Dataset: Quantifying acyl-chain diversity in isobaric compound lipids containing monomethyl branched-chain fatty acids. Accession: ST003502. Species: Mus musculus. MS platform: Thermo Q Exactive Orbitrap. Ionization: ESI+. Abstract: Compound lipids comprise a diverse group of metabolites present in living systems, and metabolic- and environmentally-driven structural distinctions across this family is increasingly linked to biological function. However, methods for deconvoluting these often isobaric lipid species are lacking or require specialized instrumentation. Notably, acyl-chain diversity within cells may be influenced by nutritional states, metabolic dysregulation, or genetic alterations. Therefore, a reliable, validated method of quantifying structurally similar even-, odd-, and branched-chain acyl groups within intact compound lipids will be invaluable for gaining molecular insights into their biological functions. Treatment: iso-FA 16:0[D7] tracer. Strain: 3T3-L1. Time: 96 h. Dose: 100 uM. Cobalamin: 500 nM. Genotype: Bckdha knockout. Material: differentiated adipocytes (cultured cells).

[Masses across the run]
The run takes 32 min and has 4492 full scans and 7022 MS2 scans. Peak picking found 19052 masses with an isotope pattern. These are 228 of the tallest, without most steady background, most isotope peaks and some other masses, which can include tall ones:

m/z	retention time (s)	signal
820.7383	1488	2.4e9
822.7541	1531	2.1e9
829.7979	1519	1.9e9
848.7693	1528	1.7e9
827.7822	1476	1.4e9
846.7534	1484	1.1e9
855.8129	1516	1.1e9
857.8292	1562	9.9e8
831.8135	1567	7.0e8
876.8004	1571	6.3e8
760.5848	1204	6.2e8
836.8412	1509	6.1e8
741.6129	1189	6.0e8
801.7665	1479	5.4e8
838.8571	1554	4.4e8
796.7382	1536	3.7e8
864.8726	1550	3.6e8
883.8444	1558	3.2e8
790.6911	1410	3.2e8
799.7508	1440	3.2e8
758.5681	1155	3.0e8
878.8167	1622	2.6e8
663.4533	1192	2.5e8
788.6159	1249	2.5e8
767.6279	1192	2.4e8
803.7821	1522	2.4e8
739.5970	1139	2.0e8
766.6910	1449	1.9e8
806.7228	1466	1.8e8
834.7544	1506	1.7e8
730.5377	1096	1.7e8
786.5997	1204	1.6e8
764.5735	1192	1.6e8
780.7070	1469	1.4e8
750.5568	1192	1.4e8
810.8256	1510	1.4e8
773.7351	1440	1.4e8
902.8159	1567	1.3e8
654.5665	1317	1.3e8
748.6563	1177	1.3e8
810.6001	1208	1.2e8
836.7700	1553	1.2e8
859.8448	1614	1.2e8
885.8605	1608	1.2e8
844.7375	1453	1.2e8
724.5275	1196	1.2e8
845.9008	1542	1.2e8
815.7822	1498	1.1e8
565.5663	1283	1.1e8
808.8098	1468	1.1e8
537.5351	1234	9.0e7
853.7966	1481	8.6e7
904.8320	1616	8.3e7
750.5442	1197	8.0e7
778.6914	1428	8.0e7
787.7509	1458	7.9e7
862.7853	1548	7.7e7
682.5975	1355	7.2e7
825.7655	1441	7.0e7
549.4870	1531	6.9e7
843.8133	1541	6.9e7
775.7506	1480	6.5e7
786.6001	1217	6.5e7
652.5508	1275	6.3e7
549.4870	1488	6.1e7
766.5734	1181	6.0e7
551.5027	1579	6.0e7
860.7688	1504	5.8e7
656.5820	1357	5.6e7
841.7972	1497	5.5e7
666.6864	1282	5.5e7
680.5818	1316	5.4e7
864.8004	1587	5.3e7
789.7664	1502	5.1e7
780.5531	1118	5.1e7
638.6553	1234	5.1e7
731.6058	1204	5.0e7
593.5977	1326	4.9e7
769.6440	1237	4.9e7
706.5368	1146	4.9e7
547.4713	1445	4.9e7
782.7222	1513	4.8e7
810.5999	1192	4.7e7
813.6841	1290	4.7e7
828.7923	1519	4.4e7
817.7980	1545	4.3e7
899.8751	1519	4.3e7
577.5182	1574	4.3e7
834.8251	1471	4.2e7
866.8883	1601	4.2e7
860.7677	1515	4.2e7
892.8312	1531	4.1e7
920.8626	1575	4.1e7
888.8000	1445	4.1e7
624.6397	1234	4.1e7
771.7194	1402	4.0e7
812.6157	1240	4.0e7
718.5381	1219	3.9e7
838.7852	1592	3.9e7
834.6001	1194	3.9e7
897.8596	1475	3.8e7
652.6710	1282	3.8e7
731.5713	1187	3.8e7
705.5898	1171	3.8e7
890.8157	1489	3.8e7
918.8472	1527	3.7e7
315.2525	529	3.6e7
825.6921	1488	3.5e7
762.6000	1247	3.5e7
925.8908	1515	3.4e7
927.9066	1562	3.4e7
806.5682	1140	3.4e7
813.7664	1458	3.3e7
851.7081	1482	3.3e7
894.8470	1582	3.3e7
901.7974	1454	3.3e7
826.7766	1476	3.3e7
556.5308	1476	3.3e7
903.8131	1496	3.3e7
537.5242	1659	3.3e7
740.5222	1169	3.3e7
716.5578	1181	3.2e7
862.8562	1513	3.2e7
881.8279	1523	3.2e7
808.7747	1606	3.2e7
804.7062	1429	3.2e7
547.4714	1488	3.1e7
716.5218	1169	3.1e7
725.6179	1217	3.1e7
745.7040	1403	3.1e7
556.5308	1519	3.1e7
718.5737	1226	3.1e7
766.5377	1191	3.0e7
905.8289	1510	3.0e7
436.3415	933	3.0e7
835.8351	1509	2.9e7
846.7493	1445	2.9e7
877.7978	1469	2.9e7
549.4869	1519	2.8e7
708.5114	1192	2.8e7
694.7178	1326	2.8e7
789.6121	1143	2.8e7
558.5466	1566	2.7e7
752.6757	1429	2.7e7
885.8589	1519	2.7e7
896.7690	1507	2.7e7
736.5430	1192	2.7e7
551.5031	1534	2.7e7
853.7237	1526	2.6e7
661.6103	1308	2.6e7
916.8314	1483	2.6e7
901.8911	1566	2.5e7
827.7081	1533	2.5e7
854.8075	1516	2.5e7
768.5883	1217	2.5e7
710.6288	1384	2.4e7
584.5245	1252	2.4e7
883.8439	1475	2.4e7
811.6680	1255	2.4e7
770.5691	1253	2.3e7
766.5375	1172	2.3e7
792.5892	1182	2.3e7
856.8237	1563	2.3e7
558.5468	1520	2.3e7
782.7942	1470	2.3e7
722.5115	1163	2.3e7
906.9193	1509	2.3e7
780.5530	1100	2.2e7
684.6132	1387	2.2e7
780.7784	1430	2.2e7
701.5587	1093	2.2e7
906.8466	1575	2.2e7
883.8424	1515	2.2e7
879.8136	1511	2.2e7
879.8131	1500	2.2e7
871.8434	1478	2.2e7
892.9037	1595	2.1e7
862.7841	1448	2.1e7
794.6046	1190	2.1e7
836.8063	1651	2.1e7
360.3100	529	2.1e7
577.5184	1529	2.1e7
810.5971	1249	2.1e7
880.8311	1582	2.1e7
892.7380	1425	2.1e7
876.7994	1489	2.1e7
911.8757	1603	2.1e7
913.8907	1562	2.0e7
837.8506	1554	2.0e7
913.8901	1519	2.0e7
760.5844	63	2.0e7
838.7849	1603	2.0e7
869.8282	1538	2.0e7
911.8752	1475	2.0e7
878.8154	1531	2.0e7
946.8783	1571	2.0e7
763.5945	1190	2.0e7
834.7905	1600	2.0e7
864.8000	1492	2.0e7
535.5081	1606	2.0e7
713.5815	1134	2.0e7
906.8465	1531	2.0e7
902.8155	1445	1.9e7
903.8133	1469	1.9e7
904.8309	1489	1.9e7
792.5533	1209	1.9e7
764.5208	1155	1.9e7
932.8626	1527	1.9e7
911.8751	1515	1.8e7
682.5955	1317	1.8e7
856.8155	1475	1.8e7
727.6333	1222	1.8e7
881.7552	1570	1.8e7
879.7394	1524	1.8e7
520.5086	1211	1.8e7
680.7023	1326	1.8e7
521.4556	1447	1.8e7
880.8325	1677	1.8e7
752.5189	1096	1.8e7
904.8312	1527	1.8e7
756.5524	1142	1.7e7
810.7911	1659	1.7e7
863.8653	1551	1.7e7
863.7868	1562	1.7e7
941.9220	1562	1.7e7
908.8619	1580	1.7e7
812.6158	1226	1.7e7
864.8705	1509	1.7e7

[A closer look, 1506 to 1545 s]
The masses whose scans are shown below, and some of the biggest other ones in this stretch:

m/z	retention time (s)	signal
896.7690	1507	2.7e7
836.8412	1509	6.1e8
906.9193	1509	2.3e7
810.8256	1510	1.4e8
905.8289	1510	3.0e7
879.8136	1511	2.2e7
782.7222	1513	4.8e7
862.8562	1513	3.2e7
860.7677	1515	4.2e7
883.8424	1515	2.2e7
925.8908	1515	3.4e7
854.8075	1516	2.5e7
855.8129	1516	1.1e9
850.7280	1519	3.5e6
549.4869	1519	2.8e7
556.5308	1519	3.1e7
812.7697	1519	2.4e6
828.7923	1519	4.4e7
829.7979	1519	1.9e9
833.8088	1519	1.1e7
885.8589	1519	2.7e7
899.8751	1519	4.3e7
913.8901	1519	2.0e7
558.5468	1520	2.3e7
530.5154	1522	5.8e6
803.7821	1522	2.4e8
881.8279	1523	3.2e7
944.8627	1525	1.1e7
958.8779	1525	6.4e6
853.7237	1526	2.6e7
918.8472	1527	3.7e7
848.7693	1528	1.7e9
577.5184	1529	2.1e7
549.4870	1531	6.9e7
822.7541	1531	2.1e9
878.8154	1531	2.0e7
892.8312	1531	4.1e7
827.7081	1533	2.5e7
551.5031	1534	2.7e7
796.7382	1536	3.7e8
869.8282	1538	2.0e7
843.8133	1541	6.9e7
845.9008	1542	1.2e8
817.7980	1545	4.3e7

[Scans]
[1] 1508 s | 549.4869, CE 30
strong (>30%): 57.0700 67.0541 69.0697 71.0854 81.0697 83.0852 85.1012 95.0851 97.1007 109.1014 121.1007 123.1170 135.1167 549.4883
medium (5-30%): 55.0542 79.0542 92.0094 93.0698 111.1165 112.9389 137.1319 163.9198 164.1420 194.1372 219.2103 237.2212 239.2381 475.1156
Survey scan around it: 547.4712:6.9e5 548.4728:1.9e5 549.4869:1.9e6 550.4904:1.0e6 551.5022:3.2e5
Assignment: The ion is C35H65O4+. Likely class: Glycerolipids.
Peaks: 55.0542 C4H7+; 57.0700 C4H9+; 67.0541 C5H7+; 69.0697 C5H9+; 71.0854 C5H11+; 79.0542 C6H7+; 81.0697 C6H9+; 83.0852 C6H11+; 85.1012 C6H13+; 93.0698 C7H9+; 95.0851 C7H11+; 97.1007 C7H13+; 109.1014 C8H13+; 111.1165 C8H15+; 121.1007 C9H13+; 123.1170 C9H15+; 135.1167 C10H15+; 137.1319 C10H17+; 219.2103 C16H27+; 237.2212 C16H29O+; 549.4883 precursor

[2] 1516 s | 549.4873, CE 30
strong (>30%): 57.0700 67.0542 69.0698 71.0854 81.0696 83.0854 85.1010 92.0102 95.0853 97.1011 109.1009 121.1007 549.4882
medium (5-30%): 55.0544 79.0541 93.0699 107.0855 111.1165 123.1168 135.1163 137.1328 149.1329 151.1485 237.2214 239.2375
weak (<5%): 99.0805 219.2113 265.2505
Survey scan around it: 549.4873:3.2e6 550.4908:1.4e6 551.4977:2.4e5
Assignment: The ion is C35H65O4+. Likely class: Glycerolipids.
Peaks: 55.0544 C4H7+; 57.0700 C4H9+; 67.0542 C5H7+; 69.0698 C5H9+; 71.0854 C5H11+; 79.0541 C6H7+; 81.0696 C6H9+; 83.0854 C6H11+; 85.1010 C6H13+; 93.0699 C7H9+; 95.0853 C7H11+; 97.1011 C7H13+; 99.0805 C6H11O+; 107.0855 C8H11+; 109.1009 C8H13+; 111.1165 C8H15+; 121.1007 C9H13+; 123.1168 C9H15+; 135.1163 C10H15+; 137.1328 C10H17+; 149.1329 C11H17+; 151.1485 C11H19+; 237.2214 C16H29O+; 549.4882 precursor

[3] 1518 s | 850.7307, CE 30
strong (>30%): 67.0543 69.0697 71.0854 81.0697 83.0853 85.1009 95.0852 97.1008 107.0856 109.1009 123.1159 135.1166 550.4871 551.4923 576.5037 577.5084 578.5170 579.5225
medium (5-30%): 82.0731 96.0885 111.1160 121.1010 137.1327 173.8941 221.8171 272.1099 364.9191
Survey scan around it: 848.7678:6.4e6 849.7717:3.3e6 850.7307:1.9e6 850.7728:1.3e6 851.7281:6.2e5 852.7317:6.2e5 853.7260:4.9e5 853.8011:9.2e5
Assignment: By mass alone: 137.1327 C10H17+, 135.1166 C10H15+, 121.1010 C9H13+, 111.1160 C8H15+, 109.1009 C8H13+, 107.0856 C8H11+, 97.1008 C7H13+, 95.0852 C7H11+, 85.1009 C6H13+, 83.0853 C6H11+, 81.0697 C6H9+, 71.0854 C5H11+, 69.0697 C5H9+, 67.0543 C5H7+. No formula scored well. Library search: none.

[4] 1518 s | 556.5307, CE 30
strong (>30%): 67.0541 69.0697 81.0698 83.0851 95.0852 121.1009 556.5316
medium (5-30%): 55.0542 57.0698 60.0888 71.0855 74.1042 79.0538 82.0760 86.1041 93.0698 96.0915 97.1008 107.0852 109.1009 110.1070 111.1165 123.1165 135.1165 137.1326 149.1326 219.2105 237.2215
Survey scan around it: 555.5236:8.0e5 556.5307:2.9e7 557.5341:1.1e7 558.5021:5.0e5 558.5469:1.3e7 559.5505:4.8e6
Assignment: Tentative composition C34H70NO4+.
Peaks: 55.0542 C4H7+; 57.0698 C4H9+; 67.0541 C5H7+; 69.0697 C5H9+; 71.0855 C5H11+; 79.0538 C6H7+; 81.0698 C6H9+; 83.0851 C6H11+; 93.0698 C7H9+; 95.0852 C7H11+; 97.1008 C7H13+; 107.0852 C8H11+; 109.1009 C8H13+; 111.1165 C8H15+; 121.1009 C9H13+; 123.1165 C9H15+; 135.1165 C10H15+; 137.1326 C10H17+; 149.1326 C11H17+; 219.2105 C16H27+; 237.2215 C16H29O+; 556.5316 precursor

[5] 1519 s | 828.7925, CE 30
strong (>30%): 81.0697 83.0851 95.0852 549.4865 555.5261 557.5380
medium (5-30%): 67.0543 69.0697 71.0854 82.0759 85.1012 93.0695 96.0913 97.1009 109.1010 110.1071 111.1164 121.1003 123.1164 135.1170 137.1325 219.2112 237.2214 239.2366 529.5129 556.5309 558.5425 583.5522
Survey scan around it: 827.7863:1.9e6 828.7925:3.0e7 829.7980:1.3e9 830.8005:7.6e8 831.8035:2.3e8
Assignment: By mass alone: 137.1325 C10H17+, 135.1170 C10H15+, 123.1164 C9H15+, 121.1003 C9H13+, 111.1164 C8H15+, 109.1010 C8H13+, 97.1009 C7H13+, 95.0852 C7H11+, 93.0695 C7H9+, 85.1012 C6H13+, 83.0851 C6H11+, 81.0697 C6H9+, 71.0854 C5H11+, 69.0697 C5H9+, 67.0543 C5H7+. No formula scored well. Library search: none.

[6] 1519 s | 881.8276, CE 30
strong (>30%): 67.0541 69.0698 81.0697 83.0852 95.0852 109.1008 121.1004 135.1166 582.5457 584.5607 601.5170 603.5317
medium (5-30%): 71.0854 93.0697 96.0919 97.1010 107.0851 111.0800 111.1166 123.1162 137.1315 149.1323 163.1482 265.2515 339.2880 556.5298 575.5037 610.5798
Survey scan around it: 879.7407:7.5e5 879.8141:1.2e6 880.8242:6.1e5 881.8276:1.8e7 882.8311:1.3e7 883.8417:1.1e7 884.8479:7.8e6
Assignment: By mass alone: 163.1482 C12H19+, 149.1323 C11H17+, 135.1166 C10H15+, 123.1162 C9H15+, 121.1004 C9H13+, 111.1166 C8H15+, 111.0800 C7H11O+, 109.1008 C8H13+, 107.0851 C8H11+, 97.1010 C7H13+, 95.0852 C7H11+, 93.0697 C7H9+, 83.0852 C6H11+, 81.0697 C6H9+, 71.0854 C5H11+, 69.0698 C5H9+, 67.0541 C5H7+. No formula scored well. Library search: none.

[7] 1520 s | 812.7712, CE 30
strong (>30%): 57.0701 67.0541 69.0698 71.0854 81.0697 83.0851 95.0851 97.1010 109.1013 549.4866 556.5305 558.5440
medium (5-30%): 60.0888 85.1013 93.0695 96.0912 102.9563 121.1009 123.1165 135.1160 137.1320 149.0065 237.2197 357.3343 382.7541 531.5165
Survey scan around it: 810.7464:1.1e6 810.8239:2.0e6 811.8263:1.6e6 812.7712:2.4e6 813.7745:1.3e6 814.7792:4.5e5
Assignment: By mass alone: 137.1320 C10H17+, 135.1160 C10H15+, 123.1165 C9H15+, 121.1009 C9H13+, 109.1013 C8H13+, 97.1010 C7H13+, 95.0851 C7H11+, 93.0695 C7H9+, 85.1013 C6H13+, 83.0851 C6H11+, 81.0697 C6H9+, 71.0854 C5H11+, 69.0698 C5H9+, 67.0541 C5H7+, 57.0701 C4H9+. No formula scored well. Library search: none.

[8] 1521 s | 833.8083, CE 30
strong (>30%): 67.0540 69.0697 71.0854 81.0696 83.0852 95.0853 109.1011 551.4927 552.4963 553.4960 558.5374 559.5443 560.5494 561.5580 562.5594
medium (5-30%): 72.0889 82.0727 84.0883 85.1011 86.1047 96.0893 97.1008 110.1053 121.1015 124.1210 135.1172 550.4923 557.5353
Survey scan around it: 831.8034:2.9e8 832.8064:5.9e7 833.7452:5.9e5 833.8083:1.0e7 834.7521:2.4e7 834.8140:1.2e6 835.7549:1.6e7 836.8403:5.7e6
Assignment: By mass alone: 109.1011 C8H13+, 97.1008 C7H13+, 95.0853 C7H11+, 85.1011 C6H13+, 83.0852 C6H11+, 81.0696 C6H9+, 71.0854 C5H11+, 69.0697 C5H9+, 67.0540 C5H7+. No formula scored well. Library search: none.

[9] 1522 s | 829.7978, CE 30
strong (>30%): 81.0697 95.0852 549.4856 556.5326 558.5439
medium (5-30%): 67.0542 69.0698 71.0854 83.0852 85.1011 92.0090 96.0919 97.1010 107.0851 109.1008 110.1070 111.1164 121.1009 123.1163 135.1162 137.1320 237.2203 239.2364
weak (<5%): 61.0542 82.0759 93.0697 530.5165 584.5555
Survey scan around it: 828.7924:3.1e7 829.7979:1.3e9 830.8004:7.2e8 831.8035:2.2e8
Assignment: By mass alone: 137.1320 C10H17+, 135.1162 C10H15+, 123.1163 C9H15+, 121.1009 C9H13+, 111.1164 C8H15+, 109.1008 C8H13+, 107.0851 C8H11+, 97.1010 C7H13+, 95.0852 C7H11+, 85.1011 C6H13+, 83.0852 C6H11+, 81.0697 C6H9+, 71.0854 C5H11+, 69.0698 C5H9+, 67.0542 C5H7+. No formula scored well. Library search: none.

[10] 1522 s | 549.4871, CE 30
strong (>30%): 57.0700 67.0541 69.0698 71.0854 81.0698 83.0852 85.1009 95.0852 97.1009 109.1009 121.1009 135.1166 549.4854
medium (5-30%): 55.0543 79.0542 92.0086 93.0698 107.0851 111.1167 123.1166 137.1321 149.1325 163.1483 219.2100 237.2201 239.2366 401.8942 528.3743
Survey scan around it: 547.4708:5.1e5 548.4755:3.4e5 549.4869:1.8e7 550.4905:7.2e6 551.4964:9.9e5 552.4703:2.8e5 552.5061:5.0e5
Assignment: The ion is C35H65O4+. Likely class: Glycerolipids.
Peaks: 55.0543 C4H7+; 57.0700 C4H9+; 67.0541 C5H7+; 69.0698 C5H9+; 71.0854 C5H11+; 79.0542 C6H7+; 81.0698 C6H9+; 83.0852 C6H11+; 85.1009 C6H13+; 93.0698 C7H9+; 95.0852 C7H11+; 97.1009 C7H13+; 107.0851 C8H11+; 109.1009 C8H13+; 111.1167 C8H15+; 121.1009 C9H13+; 123.1166 C9H15+; 135.1166 C10H15+; 137.1321 C10H17+; 149.1325 C11H17+; 163.1483 C12H19+; 219.2100 C16H27+; 237.2201 C16H29O+; 239.2366 C16H31O+; 549.4854 precursor

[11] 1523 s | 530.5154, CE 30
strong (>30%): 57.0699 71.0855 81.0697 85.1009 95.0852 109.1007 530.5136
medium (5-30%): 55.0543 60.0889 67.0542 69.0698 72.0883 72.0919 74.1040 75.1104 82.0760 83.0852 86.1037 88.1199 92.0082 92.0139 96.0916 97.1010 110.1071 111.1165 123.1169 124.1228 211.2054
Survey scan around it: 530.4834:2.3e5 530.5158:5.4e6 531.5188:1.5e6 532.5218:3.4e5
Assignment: By mass alone: 123.1169 C9H15+, 111.1165 C8H15+, 109.1007 C8H13+, 97.1010 C7H13+, 95.0852 C7H11+, 85.1009 C6H13+, 83.0852 C6H11+, 81.0697 C6H9+, 71.0855 C5H11+, 69.0698 C5H9+, 67.0542 C5H7+, 57.0699 C4H9+, 55.0543 C4H7+. Ranked ion formulas (unconfirmed): C32H68NO4+ 0.30. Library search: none.

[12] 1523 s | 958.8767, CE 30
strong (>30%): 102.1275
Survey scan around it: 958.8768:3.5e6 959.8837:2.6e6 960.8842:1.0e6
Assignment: Tentative composition C61H116NO6+.

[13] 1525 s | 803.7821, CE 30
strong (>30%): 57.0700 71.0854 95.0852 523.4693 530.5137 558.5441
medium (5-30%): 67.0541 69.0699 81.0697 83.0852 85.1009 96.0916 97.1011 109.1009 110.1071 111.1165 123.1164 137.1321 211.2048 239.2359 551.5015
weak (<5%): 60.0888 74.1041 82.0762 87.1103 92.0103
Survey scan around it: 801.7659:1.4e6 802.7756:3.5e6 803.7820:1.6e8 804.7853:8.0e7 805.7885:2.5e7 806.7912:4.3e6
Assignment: By mass alone: 137.1321 C10H17+, 123.1164 C9H15+, 111.1165 C8H15+, 109.1009 C8H13+, 97.1011 C7H13+, 95.0852 C7H11+, 85.1009 C6H13+, 83.0852 C6H11+, 81.0697 C6H9+, 71.0854 C5H11+, 69.0699 C5H9+, 67.0541 C5H7+, 57.0700 C4H9+. No formula scored well. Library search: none.

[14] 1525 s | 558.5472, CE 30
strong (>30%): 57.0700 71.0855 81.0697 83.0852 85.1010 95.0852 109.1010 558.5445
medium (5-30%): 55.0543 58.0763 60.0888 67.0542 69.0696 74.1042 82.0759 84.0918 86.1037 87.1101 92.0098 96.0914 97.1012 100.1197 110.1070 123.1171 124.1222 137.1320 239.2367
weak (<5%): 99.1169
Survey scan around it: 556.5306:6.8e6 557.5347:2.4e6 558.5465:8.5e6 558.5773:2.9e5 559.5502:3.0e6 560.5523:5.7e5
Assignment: By mass alone: 137.1320 C10H17+, 123.1171 C9H15+, 109.1010 C8H13+, 99.1169 C7H15+, 97.1012 C7H13+, 95.0852 C7H11+, 85.1010 C6H13+, 83.0852 C6H11+, 81.0697 C6H9+, 71.0855 C5H11+, 69.0696 C5H9+, 67.0542 C5H7+, 57.0700 C4H9+, 55.0543 C4H7+. No formula scored well. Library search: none.

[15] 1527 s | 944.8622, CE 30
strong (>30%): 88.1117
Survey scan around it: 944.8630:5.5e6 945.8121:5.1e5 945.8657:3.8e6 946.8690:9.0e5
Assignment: Tentative composition C60H114NO6+.

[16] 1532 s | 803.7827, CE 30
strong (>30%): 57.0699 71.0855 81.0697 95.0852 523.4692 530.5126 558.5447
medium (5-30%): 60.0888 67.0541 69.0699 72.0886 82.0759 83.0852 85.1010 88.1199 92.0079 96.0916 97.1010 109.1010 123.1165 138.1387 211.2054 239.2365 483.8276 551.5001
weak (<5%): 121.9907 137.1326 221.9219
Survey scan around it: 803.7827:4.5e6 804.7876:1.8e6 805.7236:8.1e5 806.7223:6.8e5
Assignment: By mass alone: 123.1165 C9H15+, 109.1010 C8H13+, 97.1010 C7H13+, 95.0852 C7H11+, 85.1010 C6H13+, 83.0852 C6H11+, 81.0697 C6H9+, 71.0855 C5H11+, 69.0699 C5H9+, 67.0541 C5H7+, 57.0699 C4H9+. No formula scored well. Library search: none.

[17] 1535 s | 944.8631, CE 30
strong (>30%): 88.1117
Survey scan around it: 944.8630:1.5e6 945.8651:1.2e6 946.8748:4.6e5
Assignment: Tentative composition C60H114NO6+.

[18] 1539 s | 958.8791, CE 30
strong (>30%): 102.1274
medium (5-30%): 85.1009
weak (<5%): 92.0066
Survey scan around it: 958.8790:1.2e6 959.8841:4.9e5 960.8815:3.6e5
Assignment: Tentative composition C61H116NO6+. This scan alone may not settle the call.
Peaks: 85.1009 C6H13+

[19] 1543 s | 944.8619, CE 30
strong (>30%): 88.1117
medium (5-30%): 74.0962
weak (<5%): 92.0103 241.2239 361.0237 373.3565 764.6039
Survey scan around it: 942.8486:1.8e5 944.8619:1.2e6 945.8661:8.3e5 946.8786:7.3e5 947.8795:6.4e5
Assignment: Tentative composition C60H114NO6+.
Peaks: 74.0962 C4H12N+; 88.1117 C5H14N+

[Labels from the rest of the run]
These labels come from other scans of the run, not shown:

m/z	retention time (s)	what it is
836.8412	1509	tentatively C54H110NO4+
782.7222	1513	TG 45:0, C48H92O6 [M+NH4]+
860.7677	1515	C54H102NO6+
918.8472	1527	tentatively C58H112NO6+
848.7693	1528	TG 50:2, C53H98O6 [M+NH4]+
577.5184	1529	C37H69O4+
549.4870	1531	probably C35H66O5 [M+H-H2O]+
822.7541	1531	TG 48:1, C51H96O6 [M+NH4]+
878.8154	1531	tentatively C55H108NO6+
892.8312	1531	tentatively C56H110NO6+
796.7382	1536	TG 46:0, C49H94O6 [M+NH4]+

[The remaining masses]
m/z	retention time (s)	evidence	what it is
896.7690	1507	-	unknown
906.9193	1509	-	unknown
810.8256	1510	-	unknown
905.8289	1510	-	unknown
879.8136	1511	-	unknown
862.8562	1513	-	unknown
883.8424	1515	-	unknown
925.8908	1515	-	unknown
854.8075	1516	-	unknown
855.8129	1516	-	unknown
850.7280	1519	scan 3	unknown
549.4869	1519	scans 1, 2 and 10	C35H65O4+
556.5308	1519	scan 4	tentatively C34H70NO4+
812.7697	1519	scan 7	unknown
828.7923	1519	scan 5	unknown
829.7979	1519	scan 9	unknown
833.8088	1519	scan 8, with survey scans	probably an isotope peak of 829.7979
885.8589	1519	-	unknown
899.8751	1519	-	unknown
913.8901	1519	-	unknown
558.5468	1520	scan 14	unknown
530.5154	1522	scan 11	unknown
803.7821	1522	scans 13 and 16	unknown
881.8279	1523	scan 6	unknown
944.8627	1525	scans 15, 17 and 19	tentatively C60H114NO6+
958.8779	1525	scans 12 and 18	tentatively C61H116NO6+
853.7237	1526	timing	probably [M+Na]+ of the molecule that gives 848.7693 (TG 50:2)
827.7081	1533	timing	probably [M+Na]+ of the molecule that gives 822.7541 (TG 48:1)
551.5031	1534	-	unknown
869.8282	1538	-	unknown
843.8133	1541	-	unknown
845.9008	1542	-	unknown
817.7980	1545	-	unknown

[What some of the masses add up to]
- At 1528 s, 2 masses probably come from one molecule, TG 50:2 (C53H98O6): 848.7693 [M+NH4]+ and 853.7237 [M+Na]+.
- At 1531 s, 2 masses probably come from one molecule, TG 48:1 (C51H96O6): 822.7541 [M+NH4]+ and 827.7081 [M+Na]+.